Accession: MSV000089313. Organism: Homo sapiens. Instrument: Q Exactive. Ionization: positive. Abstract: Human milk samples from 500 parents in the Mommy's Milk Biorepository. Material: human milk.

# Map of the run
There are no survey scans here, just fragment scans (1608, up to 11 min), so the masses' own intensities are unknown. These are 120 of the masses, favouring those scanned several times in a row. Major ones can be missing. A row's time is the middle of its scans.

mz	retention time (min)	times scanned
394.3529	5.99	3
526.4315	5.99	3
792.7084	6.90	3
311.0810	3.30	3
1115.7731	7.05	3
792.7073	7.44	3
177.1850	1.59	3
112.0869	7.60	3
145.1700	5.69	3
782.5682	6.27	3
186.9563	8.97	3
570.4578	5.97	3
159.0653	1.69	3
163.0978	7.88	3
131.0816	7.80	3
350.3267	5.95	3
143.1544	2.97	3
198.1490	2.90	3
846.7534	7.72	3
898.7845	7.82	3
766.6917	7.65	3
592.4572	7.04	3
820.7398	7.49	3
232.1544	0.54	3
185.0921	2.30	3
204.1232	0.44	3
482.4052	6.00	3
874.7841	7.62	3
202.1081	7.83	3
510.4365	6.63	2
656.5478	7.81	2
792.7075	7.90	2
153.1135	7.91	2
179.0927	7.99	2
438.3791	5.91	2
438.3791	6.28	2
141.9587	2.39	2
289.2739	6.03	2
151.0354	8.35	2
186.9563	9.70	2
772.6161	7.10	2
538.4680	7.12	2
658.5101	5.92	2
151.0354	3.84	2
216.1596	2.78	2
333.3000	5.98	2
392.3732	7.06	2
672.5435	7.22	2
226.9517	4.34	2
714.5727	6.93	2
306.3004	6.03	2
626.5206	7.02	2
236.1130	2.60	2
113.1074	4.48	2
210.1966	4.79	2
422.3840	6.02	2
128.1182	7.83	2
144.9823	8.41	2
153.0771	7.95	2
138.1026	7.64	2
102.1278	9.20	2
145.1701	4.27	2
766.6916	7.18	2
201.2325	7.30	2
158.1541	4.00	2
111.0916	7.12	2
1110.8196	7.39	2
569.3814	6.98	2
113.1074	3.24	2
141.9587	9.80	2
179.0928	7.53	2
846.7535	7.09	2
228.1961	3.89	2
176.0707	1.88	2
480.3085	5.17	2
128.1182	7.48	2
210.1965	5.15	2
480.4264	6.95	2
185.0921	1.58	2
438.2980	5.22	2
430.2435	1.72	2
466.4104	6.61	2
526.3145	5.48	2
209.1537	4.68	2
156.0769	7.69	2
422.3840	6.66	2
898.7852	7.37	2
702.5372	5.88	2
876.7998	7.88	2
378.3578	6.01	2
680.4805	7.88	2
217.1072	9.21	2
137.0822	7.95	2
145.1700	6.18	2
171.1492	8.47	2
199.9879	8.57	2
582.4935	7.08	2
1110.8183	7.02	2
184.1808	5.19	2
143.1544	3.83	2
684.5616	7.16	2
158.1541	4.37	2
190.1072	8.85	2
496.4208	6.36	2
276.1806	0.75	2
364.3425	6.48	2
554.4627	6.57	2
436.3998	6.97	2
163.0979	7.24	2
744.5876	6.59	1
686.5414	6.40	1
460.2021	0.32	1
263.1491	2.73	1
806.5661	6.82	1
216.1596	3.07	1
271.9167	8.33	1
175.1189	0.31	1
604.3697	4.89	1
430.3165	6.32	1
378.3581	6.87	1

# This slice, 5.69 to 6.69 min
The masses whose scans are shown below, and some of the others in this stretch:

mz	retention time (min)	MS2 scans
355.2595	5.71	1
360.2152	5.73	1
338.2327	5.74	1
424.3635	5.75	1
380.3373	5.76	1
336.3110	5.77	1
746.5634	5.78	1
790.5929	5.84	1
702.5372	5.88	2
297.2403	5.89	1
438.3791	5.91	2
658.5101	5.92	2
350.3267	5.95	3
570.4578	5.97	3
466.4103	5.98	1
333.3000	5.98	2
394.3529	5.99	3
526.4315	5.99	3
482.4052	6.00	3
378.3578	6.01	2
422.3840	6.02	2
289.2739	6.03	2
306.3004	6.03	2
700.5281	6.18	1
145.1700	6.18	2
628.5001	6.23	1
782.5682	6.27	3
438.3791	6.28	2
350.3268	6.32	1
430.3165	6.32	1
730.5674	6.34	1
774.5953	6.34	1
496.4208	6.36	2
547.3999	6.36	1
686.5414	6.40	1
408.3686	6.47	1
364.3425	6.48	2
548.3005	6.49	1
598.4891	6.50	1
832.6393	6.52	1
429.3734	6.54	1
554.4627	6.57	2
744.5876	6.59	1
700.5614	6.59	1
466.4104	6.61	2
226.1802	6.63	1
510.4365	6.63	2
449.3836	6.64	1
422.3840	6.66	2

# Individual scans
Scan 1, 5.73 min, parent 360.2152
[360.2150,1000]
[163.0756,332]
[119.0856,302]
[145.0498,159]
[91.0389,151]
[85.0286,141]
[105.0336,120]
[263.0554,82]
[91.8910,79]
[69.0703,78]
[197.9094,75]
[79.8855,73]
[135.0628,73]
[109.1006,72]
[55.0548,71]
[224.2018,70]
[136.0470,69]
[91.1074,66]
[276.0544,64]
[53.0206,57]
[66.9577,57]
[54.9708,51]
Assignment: C19H31NNaO4+; most likely C19H31NO4 as [M+Na]+. No structure assigned. This ion alone may not settle the call. Estimated probability 0.84.
Peak assignments:
- 55.0548: C4H7+
- 69.0703: C5H9+
- 85.0286: C4H5O2+
- 91.0389: C3H7O3+
- 105.0336: C7H5O+
- 109.1006: C8H13+
- 119.0856: C9H11+
- 145.0498: C6H9O4+
- 163.0756: C10H11O2+ loss of C9H20NNaO2
- 224.2018: C14H26NO+ loss of C5H5NaO3
- 360.2150: C19H31NNaO4+ precursor

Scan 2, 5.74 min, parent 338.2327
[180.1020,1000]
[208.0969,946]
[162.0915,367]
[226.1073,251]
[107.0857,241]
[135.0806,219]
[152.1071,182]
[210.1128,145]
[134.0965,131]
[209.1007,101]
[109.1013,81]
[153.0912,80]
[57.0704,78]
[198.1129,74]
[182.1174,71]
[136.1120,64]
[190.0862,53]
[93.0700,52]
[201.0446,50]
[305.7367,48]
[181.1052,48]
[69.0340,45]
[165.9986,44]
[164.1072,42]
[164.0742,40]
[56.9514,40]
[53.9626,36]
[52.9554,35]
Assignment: Elutes with scan 1, and the two masses fit one molecule, C19H31NO4, as [M+Na]+ there and [M+H]+ here. So this ion is probably C19H32NO4+.
Peak assignments:
- 57.0704: C4H9+
- 69.0340: C4H5O+
- 93.0700: C7H9+
- 107.0857: C8H11+
- 109.1013: C8H13+
- 134.0965: C9H12N+
- 135.0806: C9H11O+
- 136.1120: C9H14N+
- 152.1071: C9H14NO+ loss of C10H18O3
- 153.0912: C9H13O2+ loss of C10H19NO2
- 162.0915: C10H12NO+ loss of C9H20O3
- 164.1072: C10H14NO+ loss of C9H18O3
- 180.1020: C10H14NO2+ loss of C9H18O2
- 182.1174: C10H16NO2+ loss of C9H16O2
- 198.1129: C10H16NO3+ loss of C9H16O
- 208.0969: C11H14NO3+ loss of C8H18O
- 210.1128: C11H16NO3+ loss of C8H16O
- 226.1073: C11H16NO4+ loss of C8H16

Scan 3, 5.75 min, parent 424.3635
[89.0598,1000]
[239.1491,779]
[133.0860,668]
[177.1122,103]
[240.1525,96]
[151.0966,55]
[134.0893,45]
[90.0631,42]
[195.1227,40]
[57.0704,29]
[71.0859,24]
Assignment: [M+NH4]+ of C22H46O6; probably Laureth-5, CCCCCCCCCCCCOCCOCCOCCOCCOCCO or a near isomer. Estimated probability 0.78.
Ranked candidates for C22H46O6 [M+NH4]+:
- Laureth-5, CCCCCCCCCCCCOCCOCCOCCOCCOCCO: 0.49
- CCCCCCCCCCC(C)OCCOCCOCCOCCOCCO: 0.17
- CCCCCCCCCC(CC)OCCOCCOCCOCCOCCO: 0.09
- CCCCCCCC(CCCC)OCCOCCOCCOCCOCCO: 0.04
- not listed: 0.21
Peak assignments:
- 151.0966: C6H15O4+
- 195.1227: C8H19O5+
- 239.1491: C10H23O6+ loss of C12H27N

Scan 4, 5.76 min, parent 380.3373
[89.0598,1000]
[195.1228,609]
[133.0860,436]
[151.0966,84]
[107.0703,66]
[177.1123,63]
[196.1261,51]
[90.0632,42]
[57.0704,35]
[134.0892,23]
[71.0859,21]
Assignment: Tentatively 3,6,9,12-Tetraoxatetracosan-1-ol, CCCCCCCCCCCCOCCOCCOCCOCCO or a related isomer (C20H42O5, [M+NH4]+). Estimated probability 0.69.
Peak assignments:
- 107.0703: C4H11O3+
- 151.0966: C6H15O4+
- 195.1228: C8H19O5+ loss of C12H27N

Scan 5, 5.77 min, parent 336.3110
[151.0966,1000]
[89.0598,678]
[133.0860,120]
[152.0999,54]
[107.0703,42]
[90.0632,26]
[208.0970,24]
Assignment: [M+NH4]+ of C18H38O4; probably Triethylene Glycol Monododecyl Ether, CCCCCCCCCCCCOCCOCCOCCO or a near isomer. Estimated probability 0.78.
Peak assignments:
- 107.0703: C4H11O3+
- 151.0966: C6H15O4+ loss of C12H27N

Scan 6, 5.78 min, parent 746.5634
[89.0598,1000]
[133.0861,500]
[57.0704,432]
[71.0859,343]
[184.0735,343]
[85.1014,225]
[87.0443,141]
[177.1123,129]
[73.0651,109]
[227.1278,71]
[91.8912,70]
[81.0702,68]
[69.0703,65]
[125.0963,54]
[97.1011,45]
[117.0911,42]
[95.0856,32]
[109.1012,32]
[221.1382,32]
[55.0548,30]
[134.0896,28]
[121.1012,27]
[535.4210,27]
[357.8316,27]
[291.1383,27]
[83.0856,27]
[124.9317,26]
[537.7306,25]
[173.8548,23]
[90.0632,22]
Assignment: Fragments with one fitting formula: 133.0861 C6H13O3+, 125.0963 C8H13O+, 89.0598 C4H9O2+, 87.0443 C4H7O2+, 85.1014 C6H13+, 81.0702 C6H9+, 73.0651 C4H9O+, 71.0859 C5H11+, 69.0703 C5H9+. Formula: undetermined. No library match.

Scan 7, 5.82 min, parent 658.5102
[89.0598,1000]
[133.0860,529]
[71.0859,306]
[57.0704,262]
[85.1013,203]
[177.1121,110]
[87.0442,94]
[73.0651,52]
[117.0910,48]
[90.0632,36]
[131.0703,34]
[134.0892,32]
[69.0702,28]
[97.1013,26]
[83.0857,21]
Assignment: Tentatively C13-Alcohol-10-ethoxylate, CCCCCCCCCCCCCOCCOCCOCCOCCOCCOCCOCCOCCOCCOCCO or a related isomer (C33H68O11, [M+NH4]+). Estimated probability 0.52.
Ranked candidates for C33H68O11 [M+NH4]+:
- C13-Alcohol-10-ethoxylate, CCCCCCCCCCCCCOCCOCCOCCOCCOCCOCCOCCOCCOCCOCCO: 0.38
- CC(C)CCCCCCCCCCOCCOCCOCCOCCOCCOCCOCCOCCOCCOCCO: 0.04
- not listed: 0.58
Peak assignments:
- 57.0704: C4H9+
- 71.0859: C5H11+
- 73.0651: C4H9O+
- 85.1013: C6H13+
- 87.0442: C4H7O2+
- 89.0598: C4H9O2+
- 117.0910: C6H13O2+
- 133.0860: C6H13O3+
- 177.1121: C8H17O4+

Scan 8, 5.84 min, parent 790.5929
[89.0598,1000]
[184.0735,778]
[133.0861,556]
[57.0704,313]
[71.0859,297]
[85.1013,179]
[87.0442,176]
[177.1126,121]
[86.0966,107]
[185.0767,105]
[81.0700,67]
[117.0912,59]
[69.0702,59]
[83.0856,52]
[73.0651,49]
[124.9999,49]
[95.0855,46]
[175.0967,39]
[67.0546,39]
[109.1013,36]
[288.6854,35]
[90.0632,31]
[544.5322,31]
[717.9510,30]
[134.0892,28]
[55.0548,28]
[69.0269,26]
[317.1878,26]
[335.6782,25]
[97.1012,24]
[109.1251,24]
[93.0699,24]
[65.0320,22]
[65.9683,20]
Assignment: Fragments with one fitting formula: 133.0861 C6H13O3+, 117.0912 C6H13O2+, 89.0598 C4H9O2+, 87.0442 C4H7O2+, 86.0966 C5H12N+, 85.1013 C6H13+, 83.0856 C6H11+, 81.0700 C6H9+, 71.0859 C5H11+, 69.0702 C5H9+, 57.0704 C4H9+. Formula: undetermined. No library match.

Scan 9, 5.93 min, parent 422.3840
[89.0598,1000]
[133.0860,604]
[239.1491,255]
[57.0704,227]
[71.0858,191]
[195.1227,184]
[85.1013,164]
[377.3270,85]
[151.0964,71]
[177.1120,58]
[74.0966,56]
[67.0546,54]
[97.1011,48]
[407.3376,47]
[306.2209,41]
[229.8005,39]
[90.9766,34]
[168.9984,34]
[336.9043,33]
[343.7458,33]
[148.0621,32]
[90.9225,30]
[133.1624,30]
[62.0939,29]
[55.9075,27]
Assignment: Tentatively 2-[2-[2-(2-pentadecoxyethoxy)ethoxy]ethoxy]ethanol, CCCCCCCCCCCCCCCOCCOCCOCCOCCO or a related isomer (C23H48O5, [M+NH4]+). Estimated probability 0.56.
Peak assignments:
- 57.0704: C4H9+
- 67.0546: C5H7+
- 71.0858: C5H11+
- 85.1013: C6H13+
- 97.1011: C7H13+
- 151.0964: C6H15O4+
- 195.1227: C8H19O5+
- 377.3270: C21H45O5+ loss of C2H7N

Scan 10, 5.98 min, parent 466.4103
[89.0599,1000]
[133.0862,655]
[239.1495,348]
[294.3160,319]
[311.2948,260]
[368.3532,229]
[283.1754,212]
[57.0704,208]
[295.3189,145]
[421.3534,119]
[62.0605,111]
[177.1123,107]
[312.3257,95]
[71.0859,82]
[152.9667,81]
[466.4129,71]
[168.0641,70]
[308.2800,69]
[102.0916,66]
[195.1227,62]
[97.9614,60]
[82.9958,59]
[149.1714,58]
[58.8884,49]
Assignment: Tentative composition C25H56NO6+. Estimated probability 0.51.
Peak assignments:
- 57.0704: C4H9+
- 71.0859: C5H11+
- 195.1227: C8H19O5+
- 239.1495: C10H23O6+
- 368.3532: C23H46NO2+
- 421.3534: C23H49O6+ loss of C2H7N
- 466.4129: C25H56NO6+ precursor

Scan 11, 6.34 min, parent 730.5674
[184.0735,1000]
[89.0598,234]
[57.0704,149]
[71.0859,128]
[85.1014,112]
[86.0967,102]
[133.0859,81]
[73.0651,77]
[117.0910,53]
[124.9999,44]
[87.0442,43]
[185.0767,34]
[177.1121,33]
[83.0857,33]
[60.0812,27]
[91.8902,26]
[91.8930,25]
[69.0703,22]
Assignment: Fragments with one fitting formula: 133.0859 C6H13O3+, 117.0910 C6H13O2+, 89.0598 C4H9O2+, 86.0967 C5H12N+, 85.1014 C6H13+, 73.0651 C4H9O+, 71.0859 C5H11+, 57.0704 C4H9+. Formula: undetermined. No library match.

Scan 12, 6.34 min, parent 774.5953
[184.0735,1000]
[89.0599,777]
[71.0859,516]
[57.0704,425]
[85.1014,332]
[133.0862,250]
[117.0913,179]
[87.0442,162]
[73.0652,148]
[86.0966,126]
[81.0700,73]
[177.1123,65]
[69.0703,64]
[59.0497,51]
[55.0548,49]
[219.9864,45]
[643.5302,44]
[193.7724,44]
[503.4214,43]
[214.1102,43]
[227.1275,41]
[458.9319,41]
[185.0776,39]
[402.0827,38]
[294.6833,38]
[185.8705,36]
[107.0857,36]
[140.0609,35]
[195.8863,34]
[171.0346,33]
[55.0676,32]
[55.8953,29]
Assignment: Fragments with one fitting formula: 133.0862 C6H13O3+, 117.0913 C6H13O2+, 89.0599 C4H9O2+, 87.0442 C4H7O2+, 86.0966 C5H12N+, 85.1014 C6H13+, 81.0700 C6H9+, 73.0652 C4H9O+, 71.0859 C5H11+, 69.0703 C5H9+, 57.0704 C4H9+. Formula: undetermined. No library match.

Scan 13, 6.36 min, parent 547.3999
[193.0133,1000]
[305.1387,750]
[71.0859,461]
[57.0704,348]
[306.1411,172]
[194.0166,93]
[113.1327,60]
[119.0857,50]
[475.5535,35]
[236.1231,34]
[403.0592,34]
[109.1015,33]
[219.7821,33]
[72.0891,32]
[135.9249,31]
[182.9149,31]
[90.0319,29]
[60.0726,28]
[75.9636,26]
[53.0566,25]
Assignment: C33H55O6+; most likely C33H54O6 as [M+H]+. No structure assigned. Estimated probability 0.98.
Peak assignments:
- 57.0704: C4H9+
- 71.0859: C5H11+
- 113.1327: C8H17+
- 119.0857: C9H11+
- 193.0133: C9H5O5+
- 305.1387: C17H21O5+

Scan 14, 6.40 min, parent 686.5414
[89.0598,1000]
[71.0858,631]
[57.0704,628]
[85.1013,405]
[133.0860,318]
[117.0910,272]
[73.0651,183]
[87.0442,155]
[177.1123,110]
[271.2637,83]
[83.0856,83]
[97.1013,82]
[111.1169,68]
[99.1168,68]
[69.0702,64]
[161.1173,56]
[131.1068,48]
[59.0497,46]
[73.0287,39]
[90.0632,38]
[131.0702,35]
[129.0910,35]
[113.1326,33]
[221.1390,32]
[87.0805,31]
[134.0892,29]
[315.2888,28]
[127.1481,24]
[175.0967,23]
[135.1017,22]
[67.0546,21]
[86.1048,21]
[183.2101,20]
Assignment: Tentatively CCCCCCCCCCCCCCCOCCOCCOCCOCCOCCOCCOCCOCCOCCOCCO or a related isomer (C35H72O11, [M+NH4]+). Estimated probability 0.52.
Ranked candidates for C35H72O11 [M+NH4]+:
- CCCCCCCCCCCCCCCOCCOCCOCCOCCOCCOCCOCCOCCOCCOCCO: 0.40
- not listed: 0.60
Peak assignments:
- 57.0704: C4H9+
- 59.0497: C3H7O+
- 69.0702: C5H9+
- 71.0858: C5H11+
- 73.0651: C4H9O+
- 83.0856: C6H11+
- 85.1013: C6H13+
- 87.0442: C4H7O2+
- 89.0598: C4H9O2+
- 97.1013: C7H13+
- 99.1168: C7H15+
- 111.1169: C8H15+
- 117.0910: C6H13O2+
- 131.1068: C7H15O2+
- 133.0860: C6H13O3+
- 161.1173: C8H17O3+
- 177.1123: C8H17O4+
- 271.2637: C17H35O2+

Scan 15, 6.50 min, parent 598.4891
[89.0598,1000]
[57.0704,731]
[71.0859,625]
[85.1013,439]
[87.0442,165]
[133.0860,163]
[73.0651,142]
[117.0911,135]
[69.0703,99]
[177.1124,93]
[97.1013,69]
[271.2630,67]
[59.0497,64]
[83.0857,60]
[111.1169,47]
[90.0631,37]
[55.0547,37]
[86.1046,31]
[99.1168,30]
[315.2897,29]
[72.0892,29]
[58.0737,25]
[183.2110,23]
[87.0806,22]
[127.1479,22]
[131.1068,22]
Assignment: Tentatively CCCCCCCCCCCCCCCOCCOCCOCCOCCOCCOCCOCCOCCO or a related isomer (C31H64O9, [M+NH4]+). Estimated probability 0.62.
Peak assignments:
- 57.0704: C4H9+
- 59.0497: C3H7O+
- 69.0703: C5H9+
- 71.0859: C5H11+
- 73.0651: C4H9O+
- 83.0857: C6H11+
- 85.1013: C6H13+
- 87.0442: C4H7O2+
- 97.1013: C7H13+
- 111.1169: C8H15+
- 117.0911: C6H13O2+
- 271.2630: C17H35O2+

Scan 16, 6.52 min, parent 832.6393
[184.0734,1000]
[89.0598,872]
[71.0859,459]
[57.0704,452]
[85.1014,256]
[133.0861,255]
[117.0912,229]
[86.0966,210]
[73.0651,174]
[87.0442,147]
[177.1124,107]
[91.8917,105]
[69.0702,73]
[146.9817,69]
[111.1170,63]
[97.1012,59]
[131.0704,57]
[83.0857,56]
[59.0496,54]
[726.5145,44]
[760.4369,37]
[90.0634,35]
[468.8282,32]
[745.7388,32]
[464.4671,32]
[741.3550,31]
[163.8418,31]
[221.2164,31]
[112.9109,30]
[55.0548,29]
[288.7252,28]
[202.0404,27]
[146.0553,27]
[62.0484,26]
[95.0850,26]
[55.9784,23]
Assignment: Fragments with one fitting formula: 133.0861 C6H13O3+, 131.0704 C6H11O3+, 117.0912 C6H13O2+, 111.1170 C8H15+, 97.1012 C7H13+, 89.0598 C4H9O2+, 87.0442 C4H7O2+, 86.0966 C5H12N+, 85.1014 C6H13+, 83.0857 C6H11+, 73.0651 C4H9O+, 71.0859 C5H11+, 69.0702 C5H9+, 59.0496 C3H7O+, 57.0704 C4H9+. Formula: undetermined. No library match.

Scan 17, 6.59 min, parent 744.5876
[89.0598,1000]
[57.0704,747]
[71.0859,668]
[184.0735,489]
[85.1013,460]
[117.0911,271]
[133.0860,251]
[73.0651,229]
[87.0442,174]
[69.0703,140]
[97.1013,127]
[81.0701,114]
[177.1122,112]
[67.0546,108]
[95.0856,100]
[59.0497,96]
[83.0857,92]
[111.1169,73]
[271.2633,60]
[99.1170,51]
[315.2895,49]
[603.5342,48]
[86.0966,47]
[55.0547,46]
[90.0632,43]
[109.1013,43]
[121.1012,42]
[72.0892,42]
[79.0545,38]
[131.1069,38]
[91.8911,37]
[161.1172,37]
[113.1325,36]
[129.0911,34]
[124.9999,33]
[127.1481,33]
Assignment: Fragments with one fitting formula: 133.0860 C6H13O3+, 117.0911 C6H13O2+, 111.1169 C8H15+, 99.1170 C7H15+, 97.1013 C7H13+, 95.0856 C7H11+, 89.0598 C4H9O2+, 87.0442 C4H7O2+, 85.1013 C6H13+, 83.0857 C6H11+, 81.0701 C6H9+, 73.0651 C4H9O+, 71.0859 C5H11+, 69.0703 C5H9+, 67.0546 C5H7+, 59.0497 C3H7O+, 57.0704 C4H9+. Formula: undetermined. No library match.

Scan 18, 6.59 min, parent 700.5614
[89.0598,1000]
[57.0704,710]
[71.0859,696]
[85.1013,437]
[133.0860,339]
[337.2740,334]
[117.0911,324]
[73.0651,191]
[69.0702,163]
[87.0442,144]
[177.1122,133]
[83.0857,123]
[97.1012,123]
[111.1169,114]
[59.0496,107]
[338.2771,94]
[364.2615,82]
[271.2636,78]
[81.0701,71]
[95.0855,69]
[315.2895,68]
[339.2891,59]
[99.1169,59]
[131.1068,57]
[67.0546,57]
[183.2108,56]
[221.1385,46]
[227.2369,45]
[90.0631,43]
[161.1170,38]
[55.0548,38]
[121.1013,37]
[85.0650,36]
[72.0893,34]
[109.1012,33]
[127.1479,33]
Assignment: Fragments with one fitting formula: 133.0860 C6H13O3+, 131.1068 C7H15O2+, 117.0911 C6H13O2+, 111.1169 C8H15+, 99.1169 C7H15+, 97.1012 C7H13+, 95.0855 C7H11+, 89.0598 C4H9O2+, 87.0442 C4H7O2+, 85.1013 C6H13+, 83.0857 C6H11+, 81.0701 C6H9+, 73.0651 C4H9O+, 71.0859 C5H11+, 69.0702 C5H9+, 67.0546 C5H7+, 59.0496 C3H7O+, 57.0704 C4H9+. Formula: undetermined. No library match.

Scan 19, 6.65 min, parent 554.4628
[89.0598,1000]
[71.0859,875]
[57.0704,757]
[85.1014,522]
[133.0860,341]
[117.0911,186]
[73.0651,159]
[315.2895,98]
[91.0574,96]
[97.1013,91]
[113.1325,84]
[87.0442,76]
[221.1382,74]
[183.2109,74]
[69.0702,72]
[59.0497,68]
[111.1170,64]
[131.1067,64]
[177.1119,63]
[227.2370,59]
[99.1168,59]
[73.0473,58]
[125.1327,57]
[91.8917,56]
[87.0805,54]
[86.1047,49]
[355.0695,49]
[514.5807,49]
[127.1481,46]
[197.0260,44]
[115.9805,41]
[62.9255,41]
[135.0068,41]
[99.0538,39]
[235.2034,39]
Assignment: Tentatively CCCCCCCCCCCCCCCOCCOCCOCCOCCOCCOCCOCCO or a related isomer (C29H60O8, [M+NH4]+). Estimated probability 0.61.
Peak assignments:
- 57.0704: C4H9+
- 59.0497: C3H7O+
- 69.0702: C5H9+
- 71.0859: C5H11+
- 73.0651: C4H9O+
- 85.1014: C6H13+
- 87.0442: C4H7O2+
- 87.0805: C5H11O+
- 97.1013: C7H13+
- 99.1168: C7H15+
- 111.1170: C8H15+
- 113.1325: C8H17+
- 117.0911: C6H13O2+
- 125.1327: C9H17+
- 127.1481: C9H19+
- 131.1067: C7H15O2+
- 183.2109: C13H27+
- 227.2370: C15H31O+

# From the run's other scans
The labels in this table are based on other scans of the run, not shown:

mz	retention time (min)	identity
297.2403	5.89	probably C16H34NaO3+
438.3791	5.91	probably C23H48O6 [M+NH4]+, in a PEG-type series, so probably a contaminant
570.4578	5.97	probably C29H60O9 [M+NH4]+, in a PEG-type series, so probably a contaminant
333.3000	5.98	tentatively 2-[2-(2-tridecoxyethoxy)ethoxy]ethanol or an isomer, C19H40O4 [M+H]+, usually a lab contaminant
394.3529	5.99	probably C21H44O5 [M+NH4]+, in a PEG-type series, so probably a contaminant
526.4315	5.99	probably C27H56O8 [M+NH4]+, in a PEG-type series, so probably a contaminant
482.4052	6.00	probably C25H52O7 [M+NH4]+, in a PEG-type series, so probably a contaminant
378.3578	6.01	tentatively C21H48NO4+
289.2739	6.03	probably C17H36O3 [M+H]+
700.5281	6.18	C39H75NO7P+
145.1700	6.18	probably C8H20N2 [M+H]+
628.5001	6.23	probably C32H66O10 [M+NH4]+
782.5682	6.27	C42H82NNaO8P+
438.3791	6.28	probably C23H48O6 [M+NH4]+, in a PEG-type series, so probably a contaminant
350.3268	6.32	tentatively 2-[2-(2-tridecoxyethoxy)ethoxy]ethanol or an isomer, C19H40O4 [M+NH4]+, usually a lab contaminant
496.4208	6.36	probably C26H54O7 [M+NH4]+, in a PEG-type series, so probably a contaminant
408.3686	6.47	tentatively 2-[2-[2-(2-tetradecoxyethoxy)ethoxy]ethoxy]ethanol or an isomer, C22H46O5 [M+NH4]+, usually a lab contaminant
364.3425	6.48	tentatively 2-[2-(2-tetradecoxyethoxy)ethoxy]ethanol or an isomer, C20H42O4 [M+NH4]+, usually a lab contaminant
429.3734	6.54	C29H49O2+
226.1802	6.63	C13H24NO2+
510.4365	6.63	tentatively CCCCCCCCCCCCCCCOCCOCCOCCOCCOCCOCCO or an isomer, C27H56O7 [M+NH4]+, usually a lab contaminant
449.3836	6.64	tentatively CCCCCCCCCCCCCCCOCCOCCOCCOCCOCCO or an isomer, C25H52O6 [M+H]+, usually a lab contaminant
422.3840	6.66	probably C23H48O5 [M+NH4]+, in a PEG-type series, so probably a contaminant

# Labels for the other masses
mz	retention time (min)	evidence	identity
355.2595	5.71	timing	probably [M+NH4]+ of the molecule that gives 338.2327 (C19H31NO4)
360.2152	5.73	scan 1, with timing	probably [M+Na]+ of the molecule that gives 338.2327 (C19H31NO4)
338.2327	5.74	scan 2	probably C19H31NO4 [M+H]+
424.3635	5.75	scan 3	likely Laureth-5 or an isomer, C22H46O6 [M+NH4]+, usually a lab contaminant
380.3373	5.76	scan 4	tentatively 3,6,9,12-Tetraoxatetracosan-1-ol or an isomer, C20H42O5 [M+NH4]+, usually a lab contaminant
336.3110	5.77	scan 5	likely Triethylene Glycol Monododecyl Ether or an isomer, C18H38O4 [M+NH4]+, usually a lab contaminant
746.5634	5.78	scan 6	unassigned
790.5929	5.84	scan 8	unassigned
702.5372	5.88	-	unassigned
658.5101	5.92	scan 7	tentatively C13-Alcohol-10-ethoxylate or an isomer, C33H68O11 [M+NH4]+, usually a lab contaminant
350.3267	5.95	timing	probably [M+NH4]+ of the molecule that gives 333.3000 (tentatively 2-[2-(2-tridecoxyethoxy)ethoxy]ethanol or an isomer), usually a lab contaminant
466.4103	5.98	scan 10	tentatively C25H56NO6+
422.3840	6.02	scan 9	tentatively 2-[2-[2-(2-pentadecoxyethoxy)ethoxy]ethoxy]ethanol or an isomer, C23H48O5 [M+NH4]+, usually a lab contaminant
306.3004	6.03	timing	probably [M+NH4]+ of the molecule that gives 289.2739 (C17H36O3)
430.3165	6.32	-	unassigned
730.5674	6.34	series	probably an ethoxylated polymer, one of a series 44.026 Da apart in neutral mass
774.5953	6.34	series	probably an ethoxylated polymer, one of a series 44.026 Da apart in neutral mass
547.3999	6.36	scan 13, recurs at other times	probably C33H54O6 [M+H]+ (perhaps background, or a peak's tail)
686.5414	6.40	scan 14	tentatively CCCCCCCCCCCCCCCOCCOCCOCCOCCOCCOCCOCCOCCOCCOCCO or an isomer, C35H72O11 [M+NH4]+, usually a lab contaminant
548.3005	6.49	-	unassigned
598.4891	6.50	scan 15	tentatively CCCCCCCCCCCCCCCOCCOCCOCCOCCOCCOCCOCCOCCO or an isomer, C31H64O9 [M+NH4]+, usually a lab contaminant
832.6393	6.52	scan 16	unassigned
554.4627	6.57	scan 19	tentatively CCCCCCCCCCCCCCCOCCOCCOCCOCCOCCOCCOCCO or an isomer, C29H60O8 [M+NH4]+, usually a lab contaminant
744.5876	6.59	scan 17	unassigned
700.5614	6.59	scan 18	unassigned
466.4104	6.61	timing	probably [M+NH4]+ of the molecule that gives 449.3836 (tentatively CCCCCCCCCCCCCCCOCCOCCOCCOCCOCCO or an isomer), usually a lab contaminant

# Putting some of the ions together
- At 5.74 min, 3 masses probably come from one molecule, C19H31NO4: 338.2327 [M+H]+, 360.2152 [M+Na]+ and 355.2595 [M+NH4]+.
- At 5.98 min, 2 masses probably come from one molecule, tentatively 2-[2-(2-tridecoxyethoxy)ethoxy]ethanol or an isomer (C19H40O4), usually a lab contaminant: 333.3000 [M+H]+ and 350.3267 [M+NH4]+.
- At 6.03 min, 2 masses probably come from one molecule, C17H36O3: 289.2739 [M+H]+ and 306.3004 [M+NH4]+.
- At 6.64 min, 2 masses probably come from one molecule, tentatively CCCCCCCCCCCCCCCOCCOCCOCCOCCOCCO or an isomer (C25H52O6), usually a lab contaminant: 449.3836 [M+H]+ and 466.4104 [M+NH4]+.